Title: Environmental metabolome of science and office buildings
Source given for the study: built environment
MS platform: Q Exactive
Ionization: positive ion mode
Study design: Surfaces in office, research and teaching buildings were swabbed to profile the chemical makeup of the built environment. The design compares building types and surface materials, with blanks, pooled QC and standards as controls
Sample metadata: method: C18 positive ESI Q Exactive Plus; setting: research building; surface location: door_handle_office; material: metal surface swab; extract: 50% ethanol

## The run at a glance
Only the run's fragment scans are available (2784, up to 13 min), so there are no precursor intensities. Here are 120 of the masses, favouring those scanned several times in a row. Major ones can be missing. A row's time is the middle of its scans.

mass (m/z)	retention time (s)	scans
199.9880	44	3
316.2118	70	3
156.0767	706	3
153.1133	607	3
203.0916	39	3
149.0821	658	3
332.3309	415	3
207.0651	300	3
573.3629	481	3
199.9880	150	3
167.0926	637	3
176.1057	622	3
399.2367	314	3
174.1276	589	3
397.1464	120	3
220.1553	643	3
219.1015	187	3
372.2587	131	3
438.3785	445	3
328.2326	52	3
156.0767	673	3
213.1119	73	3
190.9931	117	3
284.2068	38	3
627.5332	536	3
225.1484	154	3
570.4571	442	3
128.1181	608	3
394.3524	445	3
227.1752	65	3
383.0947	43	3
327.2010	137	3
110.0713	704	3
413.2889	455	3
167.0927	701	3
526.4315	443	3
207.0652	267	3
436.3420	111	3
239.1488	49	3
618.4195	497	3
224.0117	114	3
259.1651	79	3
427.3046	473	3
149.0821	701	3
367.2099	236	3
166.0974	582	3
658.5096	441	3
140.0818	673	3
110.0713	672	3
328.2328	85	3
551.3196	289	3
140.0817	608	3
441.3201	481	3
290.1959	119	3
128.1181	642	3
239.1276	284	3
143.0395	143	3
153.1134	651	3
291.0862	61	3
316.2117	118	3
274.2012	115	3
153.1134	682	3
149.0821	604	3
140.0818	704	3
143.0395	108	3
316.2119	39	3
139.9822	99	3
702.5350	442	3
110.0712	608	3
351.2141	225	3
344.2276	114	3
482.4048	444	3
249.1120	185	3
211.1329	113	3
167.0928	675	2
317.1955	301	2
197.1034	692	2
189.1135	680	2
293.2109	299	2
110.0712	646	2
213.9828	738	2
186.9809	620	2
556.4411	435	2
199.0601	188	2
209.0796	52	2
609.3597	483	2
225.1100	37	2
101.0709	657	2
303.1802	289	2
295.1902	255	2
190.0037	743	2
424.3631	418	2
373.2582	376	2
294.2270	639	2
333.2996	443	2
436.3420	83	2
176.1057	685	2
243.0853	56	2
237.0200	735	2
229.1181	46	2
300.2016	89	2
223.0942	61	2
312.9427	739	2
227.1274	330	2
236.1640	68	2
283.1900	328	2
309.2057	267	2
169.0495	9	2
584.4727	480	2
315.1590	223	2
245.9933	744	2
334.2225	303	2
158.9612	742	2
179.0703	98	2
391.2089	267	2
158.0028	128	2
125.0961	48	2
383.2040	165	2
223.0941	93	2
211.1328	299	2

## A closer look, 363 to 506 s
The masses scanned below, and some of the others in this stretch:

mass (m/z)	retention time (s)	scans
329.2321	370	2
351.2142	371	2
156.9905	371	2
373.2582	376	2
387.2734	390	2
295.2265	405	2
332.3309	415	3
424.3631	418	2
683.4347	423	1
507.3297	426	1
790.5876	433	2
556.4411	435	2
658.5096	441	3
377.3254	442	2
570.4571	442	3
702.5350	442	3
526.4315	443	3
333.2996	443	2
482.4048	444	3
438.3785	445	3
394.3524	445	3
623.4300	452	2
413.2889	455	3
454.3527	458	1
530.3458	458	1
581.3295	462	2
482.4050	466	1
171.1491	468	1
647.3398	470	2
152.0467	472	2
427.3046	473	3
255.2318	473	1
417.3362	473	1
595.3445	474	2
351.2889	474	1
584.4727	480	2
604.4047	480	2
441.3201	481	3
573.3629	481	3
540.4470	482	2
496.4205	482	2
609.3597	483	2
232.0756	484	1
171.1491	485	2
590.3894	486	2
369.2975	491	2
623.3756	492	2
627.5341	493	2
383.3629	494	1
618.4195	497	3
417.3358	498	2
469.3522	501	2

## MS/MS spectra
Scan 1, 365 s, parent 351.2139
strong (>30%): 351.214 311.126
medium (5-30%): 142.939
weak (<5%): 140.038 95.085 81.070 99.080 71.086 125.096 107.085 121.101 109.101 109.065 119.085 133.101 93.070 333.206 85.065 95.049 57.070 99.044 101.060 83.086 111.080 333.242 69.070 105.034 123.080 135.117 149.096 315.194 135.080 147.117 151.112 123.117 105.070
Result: Likely formula C18H32O5 ([M+Na]+, ion C18H32NaO5+).

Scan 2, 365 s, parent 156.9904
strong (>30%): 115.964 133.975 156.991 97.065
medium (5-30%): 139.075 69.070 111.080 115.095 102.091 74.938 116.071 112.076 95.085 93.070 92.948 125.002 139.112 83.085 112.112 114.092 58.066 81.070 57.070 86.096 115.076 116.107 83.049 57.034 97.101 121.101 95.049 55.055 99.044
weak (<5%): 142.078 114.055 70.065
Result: No confident formula. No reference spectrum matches.

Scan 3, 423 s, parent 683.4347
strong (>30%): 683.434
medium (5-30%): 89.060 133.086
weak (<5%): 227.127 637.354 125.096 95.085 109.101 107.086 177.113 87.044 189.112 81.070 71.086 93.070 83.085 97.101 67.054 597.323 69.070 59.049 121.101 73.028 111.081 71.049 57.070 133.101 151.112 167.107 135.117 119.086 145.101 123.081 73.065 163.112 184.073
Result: Tentatively CCCCCCCCCc1ccc(OCCOCCOCCOCCOCCOCCOCCOCCOCCOCCO)cc1 or a related isomer (C35H64O11, [M+Na]+). This ion alone may not settle the call.
Peak assignments:
  57.070 C4H9+
  59.049 C3H7O+
  67.054 C5H7+
  69.070 C5H9+
  71.049 C4H7O+
  71.086 C5H11+
  73.028 C3H5O2+
  73.065 C4H9O+
  81.070 C6H9+
  83.085 C6H11+
  87.044 C4H7O2+
  89.060 C4H9O2+
  93.070 C7H9+
  95.085 C7H11+
  97.101 C7H13+
  107.086 C8H11+
  109.101 C8H13+
  111.081 C7H11O+
  119.086 C9H11+
  121.101 C9H13+
  123.081 C8H11O+
  125.096 C8H13O+
  133.086 C6H13O3+
  133.101 C10H13+
  135.117 C10H15+
  145.101 C11H13+
  151.112 C10H15O+
  163.112 C11H15O+
  167.107 C10H15O2+
  177.113 C8H17O4+
  189.112 C9H17O4+
  227.127 C12H19O4+
  597.323 C29H50NaO11+ (loss of C6H14)
  683.434 C35H64NaO11+ precursor

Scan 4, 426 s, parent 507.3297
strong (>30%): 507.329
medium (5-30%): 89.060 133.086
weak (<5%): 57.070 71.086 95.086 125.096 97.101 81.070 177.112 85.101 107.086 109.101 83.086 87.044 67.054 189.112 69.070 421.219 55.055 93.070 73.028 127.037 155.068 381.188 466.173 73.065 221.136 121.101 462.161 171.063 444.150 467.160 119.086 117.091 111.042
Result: Likely formula C27H48O7 ([M+Na]+, ion C27H48NaO7+).
Peak assignments:
  55.055 C4H7+
  57.070 C4H9+
  67.054 C5H7+
  69.070 C5H9+
  71.086 C5H11+
  73.028 C3H5O2+
  73.065 C4H9O+
  81.070 C6H9+
  83.086 C6H11+
  85.101 C6H13+
  87.044 C4H7O2+
  93.070 C7H9+
  95.086 C7H11+
  97.101 C7H13+
  107.086 C8H11+
  109.101 C8H13+
  111.042 C4H8NaO2+
  117.091 C6H13O2+
  119.086 C9H11+
  121.101 C9H13+
  125.096 C8H13O+
  127.037 C4H8NaO3+
  155.068 C6H12NaO3+
  171.063 C6H12NaO4+
  189.112 C9H17O4+
  381.188 C18H30NaO7+ (loss of C9H18)
  421.219 C21H34NaO7+ (loss of C6H14)
  507.329 C27H48NaO7+ precursor
Structure candidates for C27H48O7 [M+Na]+, most likely first:
  CCCCCCC(C)(C)c1ccc(OCCOCCOCCOCCOCCOCCO)cc1 (35%)
  CCCCCCCCCc1ccc(OCCOCCOCCOCCOCCOCCO)cc1 (6%)
  other (59%)

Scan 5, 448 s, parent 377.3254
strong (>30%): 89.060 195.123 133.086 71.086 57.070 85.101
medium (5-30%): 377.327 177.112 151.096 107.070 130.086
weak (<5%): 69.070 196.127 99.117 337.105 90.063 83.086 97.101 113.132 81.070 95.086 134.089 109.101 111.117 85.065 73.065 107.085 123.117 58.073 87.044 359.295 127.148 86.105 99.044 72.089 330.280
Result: Tentatively 2-[2-[2-(2-tridecoxyethoxy)ethoxy]ethoxy]ethanol, CCCCCCCCCCCCCOCCOCCOCCOCCO or a related isomer (C21H44O5, [M+H]+).
Peak assignments:
  57.070 C4H9+
  69.070 C5H9+
  71.086 C5H11+
  85.101 C6H13+
  107.070 C4H11O3+
  151.096 C6H15O4+
  195.123 C8H19O5+ (loss of C13H26)
  377.327 C21H45O5+ precursor

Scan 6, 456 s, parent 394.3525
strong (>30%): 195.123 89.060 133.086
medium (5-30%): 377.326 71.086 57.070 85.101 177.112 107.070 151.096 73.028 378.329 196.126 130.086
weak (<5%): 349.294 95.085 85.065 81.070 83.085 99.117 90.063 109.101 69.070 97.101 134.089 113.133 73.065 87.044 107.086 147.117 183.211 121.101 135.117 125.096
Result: Elutes with scan 5, and the two masses fit one molecule, C21H44O5, as [M+H]+ there and [M+NH4]+ here. So this ion is probably C21H48NO5+.
Peak assignments:
  57.070 C4H9+
  71.086 C5H11+
  73.028 C3H5O2+
  85.101 C6H13+
  107.070 C4H11O3+
  151.096 C6H15O4+
  195.123 C8H19O5+ (loss of C13H29N)
  349.294 C19H41O5+ (loss of C2H7N)
  377.326 C21H45O5+ (loss of NH3)

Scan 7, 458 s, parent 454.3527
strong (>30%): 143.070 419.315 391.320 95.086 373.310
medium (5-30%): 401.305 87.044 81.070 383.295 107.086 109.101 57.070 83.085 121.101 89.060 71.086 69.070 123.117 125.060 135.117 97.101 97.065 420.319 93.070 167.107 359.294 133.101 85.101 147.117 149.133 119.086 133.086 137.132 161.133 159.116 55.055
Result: The ion is C26H48NO5+.
Peak assignments:
  55.055 C4H7+
  57.070 C4H9+
  69.070 C5H9+
  71.086 C5H11+
  81.070 C6H9+
  83.085 C6H11+
  85.101 C6H13+
  87.044 C4H7O2+
  93.070 C7H9+
  95.086 C7H11+
  97.065 C6H9O+
  97.101 C7H13+
  107.086 C8H11+
  109.101 C8H13+
  119.086 C9H11+
  121.101 C9H13+
  123.117 C9H15+
  125.060 C7H9O2+
  133.101 C10H13+
  135.117 C10H15+
  137.132 C10H17+
  143.070 C7H11O3+
  147.117 C11H15+
  149.133 C11H17+
  159.116 C12H15+
  161.133 C12H17+
  167.107 C10H15O2+
  359.294 C24H39O2+
  373.310 C25H41O2+
  383.295 C26H39O2+
  391.320 C25H43O3+ (loss of CH5NO2)
  401.305 C26H41O3+ (loss of 2 H2O + NH3)
  419.315 C26H43O4+ (loss of H2O + NH3)

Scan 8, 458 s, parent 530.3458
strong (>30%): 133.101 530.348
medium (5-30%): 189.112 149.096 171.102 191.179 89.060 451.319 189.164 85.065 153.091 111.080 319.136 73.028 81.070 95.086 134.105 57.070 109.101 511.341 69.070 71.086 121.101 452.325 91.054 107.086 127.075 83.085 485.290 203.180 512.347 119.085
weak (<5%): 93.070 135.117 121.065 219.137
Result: Likely formula C31H44O6 ([M+NH4]+, ion C31H48NO6+). This scan alone may not settle the call.
Peak assignments:
  57.070 C4H9+
  69.070 C5H9+
  71.086 C5H11+
  73.028 C3H5O2+
  81.070 C6H9+
  83.085 C6H11+
  85.065 C5H9O+
  91.054 C7H7+
  93.070 C7H9+
  95.086 C7H11+
  107.086 C8H11+
  109.101 C8H13+
  111.080 C7H11O+
  119.085 C9H11+
  121.065 C8H9O+
  121.101 C9H13+
  127.075 C7H11O2+
  133.101 C10H13+
  135.117 C10H15+
  149.096 C10H13O+
  153.091 C9H13O2+
  171.102 C9H15O3+
  189.112 C9H17O4+
  189.164 C14H21+
  191.179 C14H23+
  203.180 C15H23+
  219.137 C14H19O2+
  485.290 C29H41O6+ (loss of C2H7N)
  530.348 C31H48NO6+ precursor

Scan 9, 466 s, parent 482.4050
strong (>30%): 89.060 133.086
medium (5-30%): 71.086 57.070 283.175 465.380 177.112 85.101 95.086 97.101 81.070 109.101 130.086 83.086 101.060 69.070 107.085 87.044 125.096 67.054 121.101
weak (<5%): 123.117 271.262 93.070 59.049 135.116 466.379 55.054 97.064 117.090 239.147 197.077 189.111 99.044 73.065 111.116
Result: Likely formula C25H52O7 ([M+NH4]+, ion C25H56NO7+).
Peak assignments:
  57.070 C4H9+
  67.054 C5H7+
  69.070 C5H9+
  71.086 C5H11+
  81.070 C6H9+
  83.086 C6H11+
  85.101 C6H13+
  87.044 C4H7O2+
  93.070 C7H9+
  95.086 C7H11+
  97.101 C7H13+
  101.060 C5H9O2+
  107.085 C8H11+
  109.101 C8H13+
  121.101 C9H13+
  123.117 C9H15+
  125.096 C8H13O+
  283.175 C12H27O7+ (loss of C13H29N)
  465.380 C25H53O7+ (loss of NH3)

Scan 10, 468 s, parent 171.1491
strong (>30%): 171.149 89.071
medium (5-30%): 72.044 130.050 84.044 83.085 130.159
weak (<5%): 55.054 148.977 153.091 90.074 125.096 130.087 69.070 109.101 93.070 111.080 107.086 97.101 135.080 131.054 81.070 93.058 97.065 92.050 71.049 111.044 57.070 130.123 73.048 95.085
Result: Likely formula C9H18N2O ([M+H]+, ion C9H19N2O+).
Peak assignments:
  55.054 C4H7+ (loss of C5H12N2O)
  72.044 C3H6NO+ (loss of C6H13N)
  83.085 C6H11+ (loss of C3H8N2O)
  84.044 C4H6NO+ (loss of C5H13N)
  89.071 C3H9N2O+ (loss of C6H10)
  171.149 C9H19N2O+ precursor
Structure candidates for C9H18N2O [M+H]+, most likely first:
  3-Cyclohexyl-1,1-dimethylurea, CN(C)C(=O)NC1CCCCC1 (14%)
  other (86%)

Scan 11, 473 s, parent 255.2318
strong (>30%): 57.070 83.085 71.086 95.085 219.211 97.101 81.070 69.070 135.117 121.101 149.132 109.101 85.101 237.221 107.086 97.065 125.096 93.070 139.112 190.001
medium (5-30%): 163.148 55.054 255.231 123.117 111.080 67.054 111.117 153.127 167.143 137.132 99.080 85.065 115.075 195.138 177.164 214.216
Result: The ion is C16H31O2+. Likely class: Fatty Acyls.
Peak assignments:
  55.054 C4H7+
  57.070 C4H9+ (loss of C12H22O2)
  67.054 C5H7+ (loss of C11H24O2)
  69.070 C5H9+ (loss of C11H22O2)
  71.086 C5H11+ (loss of C11H20O2)
  81.070 C6H9+ (loss of C10H22O2)
  83.085 C6H11+ (loss of C10H20O2)
  85.065 C5H9O+ (loss of C11H22O)
  85.101 C6H13+ (loss of C10H18O2)
  93.070 C7H9+
  95.085 C7H11+ (loss of C9H20O2)
  97.065 C6H9O+ (loss of C10H22O)
  97.101 C7H13+ (loss of C9H18O2)
  99.080 C6H11O+ (loss of C10H20O)
  107.086 C8H11+
  109.101 C8H13+ (loss of C8H18O2)
  111.080 C7H11O+ (loss of C9H20O)
  111.117 C8H15+ (loss of C8H16O2)
  115.075 C6H11O2+ (loss of C10H20)
  121.101 C9H13+
  123.117 C9H15+ (loss of C7H16O2)
  125.096 C8H13O+ (loss of C8H18O)
  135.117 C10H15+
  137.132 C10H17+ (loss of C6H14O2)
  139.112 C9H15O+ (loss of C7H16O)
  153.127 C10H17O+ (loss of C6H14O)
  167.143 C11H19O+ (loss of C5H12O)
  177.164 C13H21+
  219.211 C16H27+ (loss of 2 H2O)
  237.221 C16H29O+ (loss of H2O)
  255.231 C16H31O2+ precursor

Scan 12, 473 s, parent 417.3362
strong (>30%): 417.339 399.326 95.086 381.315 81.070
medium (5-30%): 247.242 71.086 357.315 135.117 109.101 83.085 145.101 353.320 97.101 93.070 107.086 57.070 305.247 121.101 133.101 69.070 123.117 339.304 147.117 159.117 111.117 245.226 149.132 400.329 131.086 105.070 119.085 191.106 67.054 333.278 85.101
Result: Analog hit: cholestan-6-oxo-3,5-diol (LMST01010126) | CC(C)CCCC(C)C1CCC2C3CC(=O)C4(O)CC(O)CCC4(C)C3CCC12C | [M+H-H2O]+ | delta +15.9949 | +O. (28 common, 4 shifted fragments) That gives C27H45O3+. The formula is firmer than the structure.
Peak assignments:
  57.070 C4H9+
  67.054 C5H7+
  69.070 C5H9+
  71.086 C5H11+
  81.070 C6H9+
  83.085 C6H11+
  93.070 C7H9+
  95.086 C7H11+
  97.101 C7H13+
  105.070 C8H9+
  107.086 C8H11+
  109.101 C8H13+
  111.117 C8H15+
  119.085 C9H11+
  121.101 C9H13+
  123.117 C9H15+
  131.086 C10H11+
  133.101 C10H13+
  135.117 C10H15+
  145.101 C11H13+
  147.117 C11H15+
  149.132 C11H17+
  159.117 C12H15+
  191.106 C12H15O2+
  381.315 C27H41O+ (loss of 2 H2O)
  399.326 C27H43O2+ (loss of H2O)
  417.339 C27H45O3+ precursor

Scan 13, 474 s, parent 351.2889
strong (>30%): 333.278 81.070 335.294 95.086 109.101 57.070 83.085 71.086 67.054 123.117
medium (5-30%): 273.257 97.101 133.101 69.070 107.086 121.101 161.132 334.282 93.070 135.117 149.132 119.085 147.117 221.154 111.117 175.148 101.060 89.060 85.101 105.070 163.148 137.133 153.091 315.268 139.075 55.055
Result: The ion is C22H39O3+.
Peak assignments:
  55.055 C4H7+
  57.070 C4H9+
  67.054 C5H7+
  69.070 C5H9+
  71.086 C5H11+
  81.070 C6H9+
  83.085 C6H11+
  85.101 C6H13+
  93.070 C7H9+
  95.086 C7H11+
  97.101 C7H13+
  101.060 C5H9O2+
  105.070 C8H9+
  107.086 C8H11+
  109.101 C8H13+
  111.117 C8H15+
  119.085 C9H11+
  121.101 C9H13+
  123.117 C9H15+
  133.101 C10H13+
  135.117 C10H15+
  137.133 C10H17+
  139.075 C8H11O2+
  147.117 C11H15+
  149.132 C11H17+
  153.091 C9H13O2+ (loss of C13H26O)
  161.132 C12H17+ (loss of C10H22O3)
  163.148 C12H19+ (loss of C10H20O3)
  175.148 C13H19+ (loss of C9H20O3)
  221.154 C14H21O2+ (loss of C8H18O)
  273.257 C20H33+ (loss of C2H6O3)
  315.268 C22H35O+ (loss of 2 H2O)
  333.278 C22H37O2+ (loss of H2O)

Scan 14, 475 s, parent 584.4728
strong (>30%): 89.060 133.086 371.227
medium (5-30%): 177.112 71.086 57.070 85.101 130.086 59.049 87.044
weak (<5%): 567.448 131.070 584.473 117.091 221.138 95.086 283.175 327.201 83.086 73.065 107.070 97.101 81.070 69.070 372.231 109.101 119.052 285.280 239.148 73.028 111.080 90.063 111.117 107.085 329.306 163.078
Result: The ion is C30H66NO9+.
Peak assignments:
  57.070 C4H9+
  59.049 C3H7O+
  71.086 C5H11+
  85.101 C6H13+
  87.044 C4H7O2+
  89.060 C4H9O2+
  131.070 C6H11O3+
  133.086 C6H13O3+
  177.112 C8H17O4+
  371.227 C16H35O9+
  567.448 C30H63O9+ (loss of NH3)
  584.473 C30H66NO9+ precursor

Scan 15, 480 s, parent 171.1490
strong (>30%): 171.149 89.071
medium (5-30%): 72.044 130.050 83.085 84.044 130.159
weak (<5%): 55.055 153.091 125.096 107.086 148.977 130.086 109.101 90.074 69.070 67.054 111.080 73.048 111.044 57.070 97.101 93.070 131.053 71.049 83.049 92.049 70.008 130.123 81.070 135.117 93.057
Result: Likely formula C9H18N2O ([M+H]+, ion C9H19N2O+).
Peak assignments:
  55.055 C4H7+ (loss of C5H12N2O)
  72.044 C3H6NO+ (loss of C6H13N)
  83.085 C6H11+ (loss of C3H8N2O)
  84.044 C4H6NO+ (loss of C5H13N)
  89.071 C3H9N2O+ (loss of C6H10)
  171.149 C9H19N2O+ precursor
Structure candidates for C9H18N2O [M+H]+, most likely first:
  3-Cyclohexyl-1,1-dimethylurea, CN(C)C(=O)NC1CCCCC1 (14%)
  other (86%)

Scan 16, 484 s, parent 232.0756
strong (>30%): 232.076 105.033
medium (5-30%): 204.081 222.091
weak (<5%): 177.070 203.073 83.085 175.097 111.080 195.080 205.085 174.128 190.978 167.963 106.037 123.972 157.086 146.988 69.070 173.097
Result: The ion is C16H10NO+. This ion alone may not settle the call.
Peak assignments:
  105.033 C7H5O+ (loss of C9H5N)
  177.070 C14H9+ (loss of C2HNO)
  203.073 C15H9N+•
  204.081 C15H10N+ (loss of CO)
  232.076 C16H10NO+ precursor

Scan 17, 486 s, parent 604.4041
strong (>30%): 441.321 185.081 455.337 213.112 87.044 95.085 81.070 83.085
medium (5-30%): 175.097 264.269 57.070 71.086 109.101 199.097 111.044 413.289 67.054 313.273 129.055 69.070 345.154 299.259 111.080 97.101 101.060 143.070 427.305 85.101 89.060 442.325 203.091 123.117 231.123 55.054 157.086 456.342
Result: The ion is C31H58NO10+. Likely class: Glycerolipids.
Peak assignments:
  55.054 C4H7+
  57.070 C4H9+
  67.054 C5H7+
  69.070 C5H9+
  71.086 C5H11+
  81.070 C6H9+
  83.085 C6H11+
  85.101 C6H13+
  87.044 C4H7O2+
  89.060 C4H9O2+
  95.085 C7H11+
  97.101 C7H13+
  101.060 C5H9O2+
  109.101 C8H13+
  111.044 C6H7O2+
  111.080 C7H11O+
  123.117 C9H15+
  129.055 C6H9O3+
  143.070 C7H11O3+
  157.086 C8H13O3+
  175.097 C8H15O4+
  185.081 C9H13O4+
  199.097 C10H15O4+
  203.091 C9H15O5+
  213.112 C11H17O4+
  231.123 C11H19O5+
  264.269 C18H34N+
  299.259 C18H35O3+
  313.273 C19H37O3+
  345.154 C16H25O8+
  413.289 C23H41O6+ (loss of C8H17NO4)
  427.305 C24H43O6+ (loss of C7H15NO4)
  441.321 C25H45O6+ (loss of C6H13NO4)
  455.337 C26H47O6+ (loss of C5H11NO4)

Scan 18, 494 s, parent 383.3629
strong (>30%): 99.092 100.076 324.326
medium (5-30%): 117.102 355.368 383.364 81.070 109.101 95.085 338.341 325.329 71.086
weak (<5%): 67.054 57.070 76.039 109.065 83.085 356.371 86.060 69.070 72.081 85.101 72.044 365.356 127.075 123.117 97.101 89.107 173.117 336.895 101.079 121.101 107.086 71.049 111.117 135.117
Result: Likely formula C23H46N2O2 ([M+H]+, ion C23H47N2O2+).
Peak assignments:
  57.070 C4H9+
  67.054 C5H7+
  71.086 C5H11+
  81.070 C6H9+
  95.085 C7H11+
  99.092 C5H11N2+
  100.076 C5H10NO+
  109.101 C8H13+
  117.102 C5H13N2O+
  324.326 C21H42NO+ (loss of C2H5NO)
  338.341 C22H44NO+ (loss of CH3NO)
  355.368 C22H47N2O+ (loss of CO)
  383.364 C23H47N2O2+ precursor

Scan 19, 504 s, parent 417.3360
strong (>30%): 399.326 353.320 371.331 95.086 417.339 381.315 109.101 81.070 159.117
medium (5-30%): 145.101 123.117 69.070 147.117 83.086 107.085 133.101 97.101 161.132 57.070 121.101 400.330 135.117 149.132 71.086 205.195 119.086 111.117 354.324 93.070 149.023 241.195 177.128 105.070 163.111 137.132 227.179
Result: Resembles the [M+H-H2O]+ spectrum of 7alpha-Hydroxycholesterol (CC(C)CCCC(C)C1CCC2C3C(O)C=C4CC(O)CCC4(C)C3CCC12C, m/z 385.3465); the precursor differs by +O2. 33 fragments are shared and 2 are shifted. Ion formula C27H45O3+. Treat the relationship as a lead only.
Peak assignments:
  57.070 C4H9+
  69.070 C5H9+
  71.086 C5H11+
  81.070 C6H9+
  83.086 C6H11+
  93.070 C7H9+
  95.086 C7H11+
  97.101 C7H13+
  105.070 C8H9+
  107.085 C8H11+
  109.101 C8H13+
  111.117 C8H15+
  119.086 C9H11+
  121.101 C9H13+
  123.117 C9H15+
  133.101 C10H13+
  135.117 C10H15+
  137.132 C10H17+
  145.101 C11H13+
  147.117 C11H15+
  149.132 C11H17+
  159.117 C12H15+
  161.132 C12H17+
  177.128 C12H17O+
  205.195 C15H25+
  227.179 C17H23+ (loss of C10H22O3)
  241.195 C18H25+ (loss of C9H20O3)
  399.326 C27H43O2+ (loss of H2O)
  417.339 C27H45O3+ precursor

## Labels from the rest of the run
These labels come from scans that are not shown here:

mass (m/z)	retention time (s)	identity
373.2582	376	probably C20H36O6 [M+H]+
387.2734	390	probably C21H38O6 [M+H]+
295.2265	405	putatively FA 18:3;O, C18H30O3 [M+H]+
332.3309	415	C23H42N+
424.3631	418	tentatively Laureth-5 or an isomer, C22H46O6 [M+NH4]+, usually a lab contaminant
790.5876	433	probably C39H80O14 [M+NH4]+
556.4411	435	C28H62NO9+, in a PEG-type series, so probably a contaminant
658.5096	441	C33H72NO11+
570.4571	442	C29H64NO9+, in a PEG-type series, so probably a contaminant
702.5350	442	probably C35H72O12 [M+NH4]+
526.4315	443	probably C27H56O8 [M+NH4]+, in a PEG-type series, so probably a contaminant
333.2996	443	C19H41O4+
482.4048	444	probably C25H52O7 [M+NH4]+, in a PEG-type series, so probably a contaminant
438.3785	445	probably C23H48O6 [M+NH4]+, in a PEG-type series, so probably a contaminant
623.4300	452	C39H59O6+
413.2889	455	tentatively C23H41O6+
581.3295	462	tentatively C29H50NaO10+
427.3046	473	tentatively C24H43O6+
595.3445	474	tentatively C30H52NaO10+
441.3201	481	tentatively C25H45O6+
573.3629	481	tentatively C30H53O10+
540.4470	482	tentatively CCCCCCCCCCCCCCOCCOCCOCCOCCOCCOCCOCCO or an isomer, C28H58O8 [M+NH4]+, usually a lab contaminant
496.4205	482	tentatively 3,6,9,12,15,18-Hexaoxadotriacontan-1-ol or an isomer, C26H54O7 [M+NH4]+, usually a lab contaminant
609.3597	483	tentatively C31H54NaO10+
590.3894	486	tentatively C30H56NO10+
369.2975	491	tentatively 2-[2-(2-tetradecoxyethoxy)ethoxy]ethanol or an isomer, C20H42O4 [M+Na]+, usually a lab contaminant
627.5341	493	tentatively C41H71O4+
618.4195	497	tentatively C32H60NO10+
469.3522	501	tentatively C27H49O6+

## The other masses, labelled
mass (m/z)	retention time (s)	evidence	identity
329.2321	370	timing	probably [M+H]+ of the molecule that gives 351.2142 (C18H32O5)
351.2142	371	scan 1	probably C18H32O5 [M+Na]+
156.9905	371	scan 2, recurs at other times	not assigned (perhaps background, or a peak's tail)
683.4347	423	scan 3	tentatively CCCCCCCCCc1ccc(OCCOCCOCCOCCOCCOCCOCCOCCOCCOCCO)cc1 or an isomer, C35H64O11 [M+Na]+, usually a lab contaminant
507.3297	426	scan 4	probably C27H48O7 [M+Na]+
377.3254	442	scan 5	tentatively 2-[2-[2-(2-tridecoxyethoxy)ethoxy]ethoxy]ethanol or an isomer, C21H44O5 [M+H]+, usually a lab contaminant
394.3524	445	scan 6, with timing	probably [M+NH4]+ of the molecule that gives 377.3254 (C21H44O5), usually a lab contaminant
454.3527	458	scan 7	C26H48NO5+
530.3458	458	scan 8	probably C31H44O6 [M+NH4]+
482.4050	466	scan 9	probably C25H52O7 [M+NH4]+, in a PEG-type series, so probably a contaminant
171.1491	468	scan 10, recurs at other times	probably C9H18N2O [M+H]+ (perhaps background, or a peak's tail)
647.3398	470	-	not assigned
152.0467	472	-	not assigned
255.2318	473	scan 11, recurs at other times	C16H31O2+ (perhaps background, or a peak's tail)
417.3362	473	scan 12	C27H45O3+
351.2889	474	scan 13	C22H39O3+
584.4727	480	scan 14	C30H66NO9+, in a PEG-type series, so probably a contaminant
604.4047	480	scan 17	C31H58NO10+
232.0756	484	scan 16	probably C16H10NO+
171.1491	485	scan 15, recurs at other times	probably C9H18N2O [M+H]+ (perhaps background, or a peak's tail)
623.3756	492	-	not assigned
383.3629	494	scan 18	probably C23H46N2O2 [M+H]+
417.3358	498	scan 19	C27H45O3+

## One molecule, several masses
- At 371 s, 2 masses probably come from one molecule, C18H32O5: 351.2142 [M+Na]+ and 329.2321 [M+H]+.
- At 442 s, 2 masses probably come from one molecule, tentatively 2-[2-[2-(2-tridecoxyethoxy)ethoxy]ethoxy]ethanol or an isomer (C21H44O5), usually a lab contaminant: 377.3254 [M+H]+ and 394.3524 [M+NH4]+.